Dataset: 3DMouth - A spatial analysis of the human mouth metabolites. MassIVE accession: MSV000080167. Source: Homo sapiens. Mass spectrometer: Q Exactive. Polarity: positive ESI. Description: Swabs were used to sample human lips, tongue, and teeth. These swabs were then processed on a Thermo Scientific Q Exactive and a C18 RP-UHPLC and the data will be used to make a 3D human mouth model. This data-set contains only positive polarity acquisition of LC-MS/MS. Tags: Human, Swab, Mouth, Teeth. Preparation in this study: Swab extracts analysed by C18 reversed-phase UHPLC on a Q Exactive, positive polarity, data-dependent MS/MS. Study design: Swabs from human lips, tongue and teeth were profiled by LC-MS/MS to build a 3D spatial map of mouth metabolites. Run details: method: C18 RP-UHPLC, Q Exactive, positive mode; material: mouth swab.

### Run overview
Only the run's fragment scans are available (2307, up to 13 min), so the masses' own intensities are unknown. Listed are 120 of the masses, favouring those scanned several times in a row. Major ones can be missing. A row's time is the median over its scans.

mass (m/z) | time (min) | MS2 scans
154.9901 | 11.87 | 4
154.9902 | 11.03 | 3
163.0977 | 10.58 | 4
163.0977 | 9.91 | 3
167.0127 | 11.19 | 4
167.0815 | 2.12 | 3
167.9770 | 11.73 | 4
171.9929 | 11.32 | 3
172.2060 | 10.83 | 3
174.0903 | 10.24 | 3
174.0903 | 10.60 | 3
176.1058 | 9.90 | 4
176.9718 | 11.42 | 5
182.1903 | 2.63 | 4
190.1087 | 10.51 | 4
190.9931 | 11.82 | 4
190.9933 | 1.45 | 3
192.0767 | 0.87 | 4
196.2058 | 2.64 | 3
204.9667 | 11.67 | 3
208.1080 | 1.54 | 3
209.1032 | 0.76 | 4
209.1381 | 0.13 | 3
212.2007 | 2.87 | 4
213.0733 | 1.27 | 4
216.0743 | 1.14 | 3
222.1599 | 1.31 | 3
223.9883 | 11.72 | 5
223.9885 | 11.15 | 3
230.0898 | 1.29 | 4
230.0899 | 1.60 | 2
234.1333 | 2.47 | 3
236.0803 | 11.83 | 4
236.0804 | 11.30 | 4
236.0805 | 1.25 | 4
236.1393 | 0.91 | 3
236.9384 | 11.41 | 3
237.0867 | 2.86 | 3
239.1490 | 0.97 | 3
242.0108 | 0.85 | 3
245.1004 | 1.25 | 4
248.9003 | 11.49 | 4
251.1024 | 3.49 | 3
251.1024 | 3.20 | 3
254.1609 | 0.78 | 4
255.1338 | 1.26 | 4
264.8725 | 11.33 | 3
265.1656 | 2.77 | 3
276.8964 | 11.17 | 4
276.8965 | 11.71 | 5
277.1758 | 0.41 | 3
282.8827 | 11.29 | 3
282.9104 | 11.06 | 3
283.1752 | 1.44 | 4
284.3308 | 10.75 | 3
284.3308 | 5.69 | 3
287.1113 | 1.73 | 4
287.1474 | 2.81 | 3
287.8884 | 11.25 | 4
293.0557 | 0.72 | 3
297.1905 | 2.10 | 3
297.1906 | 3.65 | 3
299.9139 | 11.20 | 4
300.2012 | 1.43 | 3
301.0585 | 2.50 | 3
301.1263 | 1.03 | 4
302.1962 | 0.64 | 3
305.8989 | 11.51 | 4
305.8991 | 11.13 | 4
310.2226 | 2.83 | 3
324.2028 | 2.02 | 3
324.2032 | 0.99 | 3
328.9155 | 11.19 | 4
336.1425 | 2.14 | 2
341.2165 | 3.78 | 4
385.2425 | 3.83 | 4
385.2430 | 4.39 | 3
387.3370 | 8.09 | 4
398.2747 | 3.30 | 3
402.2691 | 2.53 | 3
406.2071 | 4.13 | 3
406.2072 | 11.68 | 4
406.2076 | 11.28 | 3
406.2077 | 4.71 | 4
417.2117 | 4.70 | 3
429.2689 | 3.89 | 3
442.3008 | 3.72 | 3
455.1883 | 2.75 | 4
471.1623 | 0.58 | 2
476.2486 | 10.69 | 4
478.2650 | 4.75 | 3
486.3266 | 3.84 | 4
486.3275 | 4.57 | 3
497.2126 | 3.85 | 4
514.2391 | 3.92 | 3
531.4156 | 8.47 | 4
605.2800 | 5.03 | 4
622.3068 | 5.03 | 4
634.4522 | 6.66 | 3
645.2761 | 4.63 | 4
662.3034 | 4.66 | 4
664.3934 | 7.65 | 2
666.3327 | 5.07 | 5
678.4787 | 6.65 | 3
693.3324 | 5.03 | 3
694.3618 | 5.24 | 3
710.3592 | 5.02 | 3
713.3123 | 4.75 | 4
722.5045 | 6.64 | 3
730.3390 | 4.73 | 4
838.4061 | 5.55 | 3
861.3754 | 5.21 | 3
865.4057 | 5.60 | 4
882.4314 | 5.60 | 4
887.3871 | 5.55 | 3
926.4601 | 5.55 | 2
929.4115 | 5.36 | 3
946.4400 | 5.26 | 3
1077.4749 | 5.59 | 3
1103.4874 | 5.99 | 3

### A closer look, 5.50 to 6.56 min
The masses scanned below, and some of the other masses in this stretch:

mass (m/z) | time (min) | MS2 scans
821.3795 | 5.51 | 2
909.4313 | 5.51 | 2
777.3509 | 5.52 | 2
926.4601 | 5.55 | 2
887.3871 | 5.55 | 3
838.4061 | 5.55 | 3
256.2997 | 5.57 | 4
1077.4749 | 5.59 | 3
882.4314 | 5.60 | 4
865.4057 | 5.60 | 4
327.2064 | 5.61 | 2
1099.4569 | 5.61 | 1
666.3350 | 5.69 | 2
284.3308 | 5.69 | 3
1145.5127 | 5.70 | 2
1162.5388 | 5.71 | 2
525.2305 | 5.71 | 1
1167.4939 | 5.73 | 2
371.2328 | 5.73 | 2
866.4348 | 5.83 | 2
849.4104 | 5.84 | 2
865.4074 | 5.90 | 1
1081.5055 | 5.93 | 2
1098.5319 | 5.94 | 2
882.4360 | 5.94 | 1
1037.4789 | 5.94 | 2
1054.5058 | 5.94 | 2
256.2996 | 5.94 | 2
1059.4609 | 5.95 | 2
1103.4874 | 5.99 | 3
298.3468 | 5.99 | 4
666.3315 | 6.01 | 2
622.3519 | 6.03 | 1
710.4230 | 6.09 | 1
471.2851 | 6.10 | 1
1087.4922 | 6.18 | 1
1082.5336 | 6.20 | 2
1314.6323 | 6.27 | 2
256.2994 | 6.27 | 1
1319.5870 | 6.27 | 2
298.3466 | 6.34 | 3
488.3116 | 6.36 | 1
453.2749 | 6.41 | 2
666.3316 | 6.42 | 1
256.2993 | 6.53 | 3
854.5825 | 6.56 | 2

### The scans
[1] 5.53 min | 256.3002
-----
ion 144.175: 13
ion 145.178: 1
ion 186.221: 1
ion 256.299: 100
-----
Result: Composition C17H38N+; not identified further. Class: Organonitrogen compounds.
Fragment ions:
- 144.175 = C9H22N+
- 186.221 = C12H28N+ (loss of C5H10)
- 256.299 = C17H38N+ (precursor)

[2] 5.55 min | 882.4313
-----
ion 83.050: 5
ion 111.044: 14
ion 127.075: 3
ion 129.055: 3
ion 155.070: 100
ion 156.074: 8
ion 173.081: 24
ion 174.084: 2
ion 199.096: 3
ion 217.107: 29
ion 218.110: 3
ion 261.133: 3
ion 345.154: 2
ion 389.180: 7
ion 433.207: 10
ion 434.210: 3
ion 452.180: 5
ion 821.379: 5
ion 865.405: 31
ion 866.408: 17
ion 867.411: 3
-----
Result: Ion C40H68NO20+, likely [M+NH4]+ of C40H64O20; structure open.
Fragment ions:
- 83.050 = C5H7O+
- 111.044 = C6H7O2+
- 217.107 = C10H17O5+
- 389.180 = C18H29O9+
- 452.180 = C18H30NO12+
- 821.379 = C38H61O19+ (loss of C2H7NO)
- 865.405 = C40H65O20+ (loss of NH3)
- 866.408 = C39H64NO20+ (loss of CH4)

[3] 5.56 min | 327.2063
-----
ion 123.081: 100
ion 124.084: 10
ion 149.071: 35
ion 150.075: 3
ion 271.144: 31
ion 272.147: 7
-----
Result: Ion C20H27N2O2+, likely [M+H]+ of C20H26N2O2; structure open. Class: Benzene and substituted derivatives.
Fragment ions:
- 123.081 = C8H11O+
- 149.071 = C8H9N2O+
- 271.144 = C16H19N2O2+ (loss of C4H8)

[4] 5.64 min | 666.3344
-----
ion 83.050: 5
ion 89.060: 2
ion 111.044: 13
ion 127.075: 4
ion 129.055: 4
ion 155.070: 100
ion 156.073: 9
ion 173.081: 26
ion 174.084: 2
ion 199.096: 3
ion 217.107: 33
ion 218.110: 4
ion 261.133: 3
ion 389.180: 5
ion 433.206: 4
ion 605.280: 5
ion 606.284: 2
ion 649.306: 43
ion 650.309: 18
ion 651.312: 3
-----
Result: Ion C30H52NO15+, likely [M+NH4]+ of C30H48O15; structure open. Class: Carboxylic acids and derivatives.
Fragment ions:
- 83.050 = C5H7O+
- 111.044 = C6H7O2+
- 129.055 = C6H9O3+
- 217.107 = C10H17O5+
- 389.180 = C18H29O9+
- 605.280 = C28H45O14+ (loss of C2H7NO)
- 649.306 = C30H49O15+ (loss of NH3)
Ranked candidates for C30H48O15 [M+NH4]+:
- O=C1CCCCC(=O)OCCOCCOC(=O)CCCCC(=O)OCCOCCOC(=O)CCCCC(=O)OCCOCCO1 (in silico) 21%
- something else 79%

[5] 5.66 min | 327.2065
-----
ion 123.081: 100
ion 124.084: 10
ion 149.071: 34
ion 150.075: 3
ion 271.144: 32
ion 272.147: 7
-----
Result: Ion C20H27N2O2+, likely [M+H]+ of C20H26N2O2; structure open. Class: Benzene and substituted derivatives.
Fragment ions:
- 123.081 = C8H11O+
- 149.071 = C8H9N2O+
- 271.144 = C16H19N2O2+ (loss of C4H8)

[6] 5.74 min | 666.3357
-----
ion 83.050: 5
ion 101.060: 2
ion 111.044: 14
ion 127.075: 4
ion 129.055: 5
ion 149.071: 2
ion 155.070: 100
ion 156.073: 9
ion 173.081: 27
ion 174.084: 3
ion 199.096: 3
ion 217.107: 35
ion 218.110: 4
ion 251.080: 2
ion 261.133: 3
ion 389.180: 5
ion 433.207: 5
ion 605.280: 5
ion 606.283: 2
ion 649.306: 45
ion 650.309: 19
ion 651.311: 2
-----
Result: Ion C30H52NO15+, likely [M+NH4]+ of C30H48O15; structure open. Class: Carboxylic acids and derivatives.
Fragment ions:
- 83.050 = C5H7O+
- 111.044 = C6H7O2+
- 129.055 = C6H9O3+
- 217.107 = C10H17O5+
- 389.180 = C18H29O9+
- 433.207 = C20H33O10+
- 605.280 = C28H45O14+ (loss of C2H7NO)
- 649.306 = C30H49O15+ (loss of NH3)
Ranked candidates for C30H48O15 [M+NH4]+:
- O=C1CCCCC(=O)OCCOCCOC(=O)CCCCC(=O)OCCOCCOC(=O)CCCCC(=O)OCCOCCO1 (in silico) 21%
- something else 79%

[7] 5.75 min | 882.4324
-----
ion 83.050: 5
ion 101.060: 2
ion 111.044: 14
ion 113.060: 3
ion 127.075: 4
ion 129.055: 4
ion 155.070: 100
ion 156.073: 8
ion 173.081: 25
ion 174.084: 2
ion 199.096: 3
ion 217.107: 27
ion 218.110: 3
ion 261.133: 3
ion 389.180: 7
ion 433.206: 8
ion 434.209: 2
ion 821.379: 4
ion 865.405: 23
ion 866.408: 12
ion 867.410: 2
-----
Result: Ion C40H68NO20+, likely [M+NH4]+ of C40H64O20; structure open.
Fragment ions:
- 83.050 = C5H7O+
- 111.044 = C6H7O2+
- 129.055 = C6H9O3+
- 217.107 = C10H17O5+
- 389.180 = C18H29O9+
- 865.405 = C40H65O20+ (loss of NH3)
- 866.408 = C39H64NO20+ (loss of CH4)

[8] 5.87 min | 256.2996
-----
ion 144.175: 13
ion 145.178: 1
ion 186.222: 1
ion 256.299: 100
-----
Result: Composition C17H38N+; not identified further. Class: Organonitrogen compounds.
Fragment ions:
- 144.175 = C9H22N+
- 186.222 = C12H28N+ (loss of C5H10)
- 256.299 = C17H38N+ (precursor)

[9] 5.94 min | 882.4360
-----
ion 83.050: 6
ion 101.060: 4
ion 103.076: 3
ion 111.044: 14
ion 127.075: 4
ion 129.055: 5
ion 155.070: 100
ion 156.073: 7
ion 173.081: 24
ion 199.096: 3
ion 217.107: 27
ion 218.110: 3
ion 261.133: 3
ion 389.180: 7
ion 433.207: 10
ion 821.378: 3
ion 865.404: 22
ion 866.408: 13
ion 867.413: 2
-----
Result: Ion C40H68NO20+, likely [M+NH4]+ of C40H64O20; structure open.
Fragment ions:
- 83.050 = C5H7O+
- 111.044 = C6H7O2+
- 129.055 = C6H9O3+
- 217.107 = C10H17O5+
- 389.180 = C18H29O9+
- 433.207 = C20H33O10+
- 865.404 = C40H65O20+ (loss of NH3)
- 866.408 = C39H64NO20+ (loss of CH4)

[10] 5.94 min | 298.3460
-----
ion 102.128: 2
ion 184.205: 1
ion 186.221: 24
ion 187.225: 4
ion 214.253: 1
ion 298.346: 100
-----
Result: Composition C20H44N+; not identified further. Class: Organonitrogen compounds.
Fragment ions:
- 102.128 = C6H16N+
- 186.221 = C12H28N+
- 298.346 = C20H44N+ (precursor)

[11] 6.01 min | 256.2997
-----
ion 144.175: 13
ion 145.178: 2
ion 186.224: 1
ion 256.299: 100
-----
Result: Composition C17H38N+; not identified further. Class: Organonitrogen compounds.
Fragment ions:
- 144.175 = C9H22N+
- 256.299 = C17H38N+ (precursor)

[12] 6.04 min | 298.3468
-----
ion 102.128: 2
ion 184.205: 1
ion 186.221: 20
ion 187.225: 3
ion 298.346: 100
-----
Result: Composition C20H44N+; not identified further. Class: Organonitrogen compounds.
Fragment ions:
- 102.128 = C6H16N+
- 186.221 = C12H28N+
- 298.346 = C20H44N+ (precursor)

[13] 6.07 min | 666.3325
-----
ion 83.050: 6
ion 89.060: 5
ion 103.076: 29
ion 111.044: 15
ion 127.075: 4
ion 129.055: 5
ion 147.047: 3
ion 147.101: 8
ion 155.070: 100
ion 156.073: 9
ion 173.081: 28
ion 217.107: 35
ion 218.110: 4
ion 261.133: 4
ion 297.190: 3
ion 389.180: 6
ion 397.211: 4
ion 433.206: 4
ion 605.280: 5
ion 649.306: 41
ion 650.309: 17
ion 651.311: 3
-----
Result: Ion C30H52NO15+, likely [M+NH4]+ of C30H48O15; structure open. Class: Carboxylic acids and derivatives.
Fragment ions:
- 83.050 = C5H7O+
- 89.060 = C4H9O2+
- 103.076 = C5H11O2+
- 111.044 = C6H7O2+
- 129.055 = C6H9O3+
- 147.101 = C7H15O3+
- 217.107 = C10H17O5+
- 389.180 = C18H29O9+
- 433.206 = C20H33O10+
- 605.280 = C28H45O14+ (loss of C2H7NO)
- 649.306 = C30H49O15+ (loss of NH3)
Ranked candidates for C30H48O15 [M+NH4]+:
- O=C1CCCCC(=O)OCCOCCOC(=O)CCCCC(=O)OCCOCCOC(=O)CCCCC(=O)OCCOCCO1 (in silico) 21%
- something else 79%

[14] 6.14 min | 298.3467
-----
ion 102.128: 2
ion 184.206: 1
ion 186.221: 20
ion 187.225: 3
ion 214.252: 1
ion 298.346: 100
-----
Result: Composition C20H44N+; not identified further. Class: Organonitrogen compounds.
Fragment ions:
- 102.128 = C6H16N+
- 186.221 = C12H28N+
- 298.346 = C20H44N+ (precursor)

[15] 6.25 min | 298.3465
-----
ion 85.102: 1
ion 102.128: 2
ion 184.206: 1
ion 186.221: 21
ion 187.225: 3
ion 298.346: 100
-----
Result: Composition C20H44N+; not identified further. Class: Organonitrogen compounds.
Fragment ions:
- 102.128 = C6H16N+
- 186.221 = C12H28N+
- 298.346 = C20H44N+ (precursor)

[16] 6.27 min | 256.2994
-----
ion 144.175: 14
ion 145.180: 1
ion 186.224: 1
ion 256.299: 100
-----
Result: Composition C17H38N+; not identified further. Class: Organonitrogen compounds.
Fragment ions:
- 144.175 = C9H22N+
- 256.299 = C17H38N+ (precursor)

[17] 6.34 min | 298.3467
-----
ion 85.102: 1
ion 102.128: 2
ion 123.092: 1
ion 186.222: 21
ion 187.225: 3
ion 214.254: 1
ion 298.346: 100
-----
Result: Composition C20H44N+; not identified further. Class: Organonitrogen compounds.
Fragment ions:
- 102.128 = C6H16N+
- 186.222 = C12H28N+
- 298.346 = C20H44N+ (precursor)

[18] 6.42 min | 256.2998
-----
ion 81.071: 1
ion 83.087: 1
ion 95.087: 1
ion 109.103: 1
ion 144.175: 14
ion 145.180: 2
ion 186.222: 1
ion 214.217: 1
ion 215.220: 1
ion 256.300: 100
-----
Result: Composition C17H38N+; not identified further. Class: Organonitrogen compounds.
Fragment ions:
- 83.087 = C6H11+
- 144.175 = C9H22N+
- 186.222 = C12H28N+ (loss of C5H10)
- 256.300 = C17H38N+ (precursor)

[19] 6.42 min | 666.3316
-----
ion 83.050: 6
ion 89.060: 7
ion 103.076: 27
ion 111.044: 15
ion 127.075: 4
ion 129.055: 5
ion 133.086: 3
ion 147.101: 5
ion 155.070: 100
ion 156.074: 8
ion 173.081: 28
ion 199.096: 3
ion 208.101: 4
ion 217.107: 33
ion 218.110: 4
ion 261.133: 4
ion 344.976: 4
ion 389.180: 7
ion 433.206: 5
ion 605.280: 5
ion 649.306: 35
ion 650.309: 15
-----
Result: Ion C30H52NO15+, likely [M+NH4]+ of C30H48O15; structure open. Class: Carboxylic acids and derivatives.
Fragment ions:
- 83.050 = C5H7O+
- 89.060 = C4H9O2+
- 103.076 = C5H11O2+
- 111.044 = C6H7O2+
- 127.075 = C7H11O2+
- 129.055 = C6H9O3+
- 147.101 = C7H15O3+
- 217.107 = C10H17O5+
- 389.180 = C18H29O9+
- 433.206 = C20H33O10+
- 605.280 = C28H45O14+ (loss of C2H7NO)
- 649.306 = C30H49O15+ (loss of NH3)
Ranked candidates for C30H48O15 [M+NH4]+:
- O=C1CCCCC(=O)OCCOCCOC(=O)CCCCC(=O)OCCOCCOC(=O)CCCCC(=O)OCCOCCO1 (in silico) 21%
- something else 79%

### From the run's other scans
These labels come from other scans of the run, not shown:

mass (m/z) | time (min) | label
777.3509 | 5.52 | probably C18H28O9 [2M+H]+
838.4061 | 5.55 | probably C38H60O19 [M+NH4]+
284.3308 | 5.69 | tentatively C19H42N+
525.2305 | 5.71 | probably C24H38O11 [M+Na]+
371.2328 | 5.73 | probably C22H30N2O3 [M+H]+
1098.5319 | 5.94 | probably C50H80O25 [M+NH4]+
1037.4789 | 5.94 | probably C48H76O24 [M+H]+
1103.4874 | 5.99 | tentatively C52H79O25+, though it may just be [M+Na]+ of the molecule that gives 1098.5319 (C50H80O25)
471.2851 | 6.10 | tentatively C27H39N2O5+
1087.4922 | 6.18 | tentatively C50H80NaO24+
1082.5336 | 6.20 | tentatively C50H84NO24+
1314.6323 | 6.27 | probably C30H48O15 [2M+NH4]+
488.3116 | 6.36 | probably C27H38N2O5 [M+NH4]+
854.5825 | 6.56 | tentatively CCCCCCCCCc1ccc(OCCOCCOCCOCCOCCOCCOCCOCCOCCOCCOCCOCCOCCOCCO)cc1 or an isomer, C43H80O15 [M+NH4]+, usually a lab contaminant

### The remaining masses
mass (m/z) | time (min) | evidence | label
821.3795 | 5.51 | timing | probably [M+H]+ of the molecule that gives 838.4061 (C38H60O19)
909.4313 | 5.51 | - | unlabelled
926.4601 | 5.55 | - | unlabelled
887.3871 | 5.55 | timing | probably [M+Na]+ of the molecule that gives 882.4314 (C40H64O20)
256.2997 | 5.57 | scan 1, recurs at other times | C17H38N+ (perhaps background, or a peak's tail)
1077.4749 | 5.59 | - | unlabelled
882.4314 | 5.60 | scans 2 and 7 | probably C40H64O20 [M+NH4]+
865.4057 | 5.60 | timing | probably [M+H]+ of the molecule that gives 882.4314 (C40H64O20)
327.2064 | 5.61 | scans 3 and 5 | probably C20H26N2O2 [M+H]+
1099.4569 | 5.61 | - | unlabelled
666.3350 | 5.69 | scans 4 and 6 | probably C30H48O15 [M+NH4]+
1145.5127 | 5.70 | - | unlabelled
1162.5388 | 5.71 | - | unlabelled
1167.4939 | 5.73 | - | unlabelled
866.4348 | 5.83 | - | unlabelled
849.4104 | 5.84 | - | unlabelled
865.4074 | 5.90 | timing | probably [M+H]+ of the molecule that gives 882.4360 (C40H64O20)
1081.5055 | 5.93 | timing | probably [M+H]+ of the molecule that gives 1098.5319 (C50H80O25)
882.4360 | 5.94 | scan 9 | probably C40H64O20 [M+NH4]+
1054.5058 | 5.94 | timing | probably [M+NH4]+ of the molecule that gives 1037.4789 (C48H76O24)
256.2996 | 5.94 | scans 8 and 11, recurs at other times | C17H38N+ (perhaps background, or a peak's tail)
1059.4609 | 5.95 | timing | probably [M+Na]+ of the molecule that gives 1037.4789 (C48H76O24)
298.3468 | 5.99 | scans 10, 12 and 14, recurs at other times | C20H44N+ (perhaps background, or a peak's tail)
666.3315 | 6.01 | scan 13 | probably C30H48O15 [M+NH4]+
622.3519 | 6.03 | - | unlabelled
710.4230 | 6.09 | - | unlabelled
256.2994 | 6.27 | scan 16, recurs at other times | C17H38N+ (perhaps background, or a peak's tail)
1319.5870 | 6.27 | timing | probably [2M+Na]+ of the molecule that gives 1314.6323 (C30H48O15)
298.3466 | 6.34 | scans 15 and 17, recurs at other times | C20H44N+ (perhaps background, or a peak's tail)
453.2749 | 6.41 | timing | probably [M+H-H2O]+ of the molecule that gives 488.3116 (C27H38N2O5)
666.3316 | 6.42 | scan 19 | probably C30H48O15 [M+NH4]+
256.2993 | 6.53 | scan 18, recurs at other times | C17H38N+ (perhaps background, or a peak's tail)

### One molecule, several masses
- At 5.55 min, 2 masses probably come from one molecule, C38H60O19: 838.4061 [M+NH4]+ and 821.3795 [M+H]+.
- At 5.60 min, 3 masses probably come from one molecule, C40H64O20: 882.4314 [M+NH4]+, 865.4057 [M+H]+ and 887.3871 [M+Na]+.
- At 5.94 min, 2 masses probably come from one molecule, C50H80O25: 1098.5319 [M+NH4]+ and 1081.5055 [M+H]+.
- At 5.94 min, 2 masses probably come from one molecule, C40H64O20: 882.4360 [M+NH4]+ and 865.4074 [M+H]+.
- At 5.94 min, 3 masses probably come from one molecule, C48H76O24: 1037.4789 [M+H]+, 1059.4609 [M+Na]+ and 1054.5058 [M+NH4]+.
- At 6.27 min, 2 masses probably come from one molecule, C30H48O15: 1314.6323 [2M+NH4]+ and 1319.5870 [2M+Na]+.
- At 6.36 min, 2 masses probably come from one molecule, C27H38N2O5: 488.3116 [M+NH4]+ and 453.2749 [M+H-H2O]+.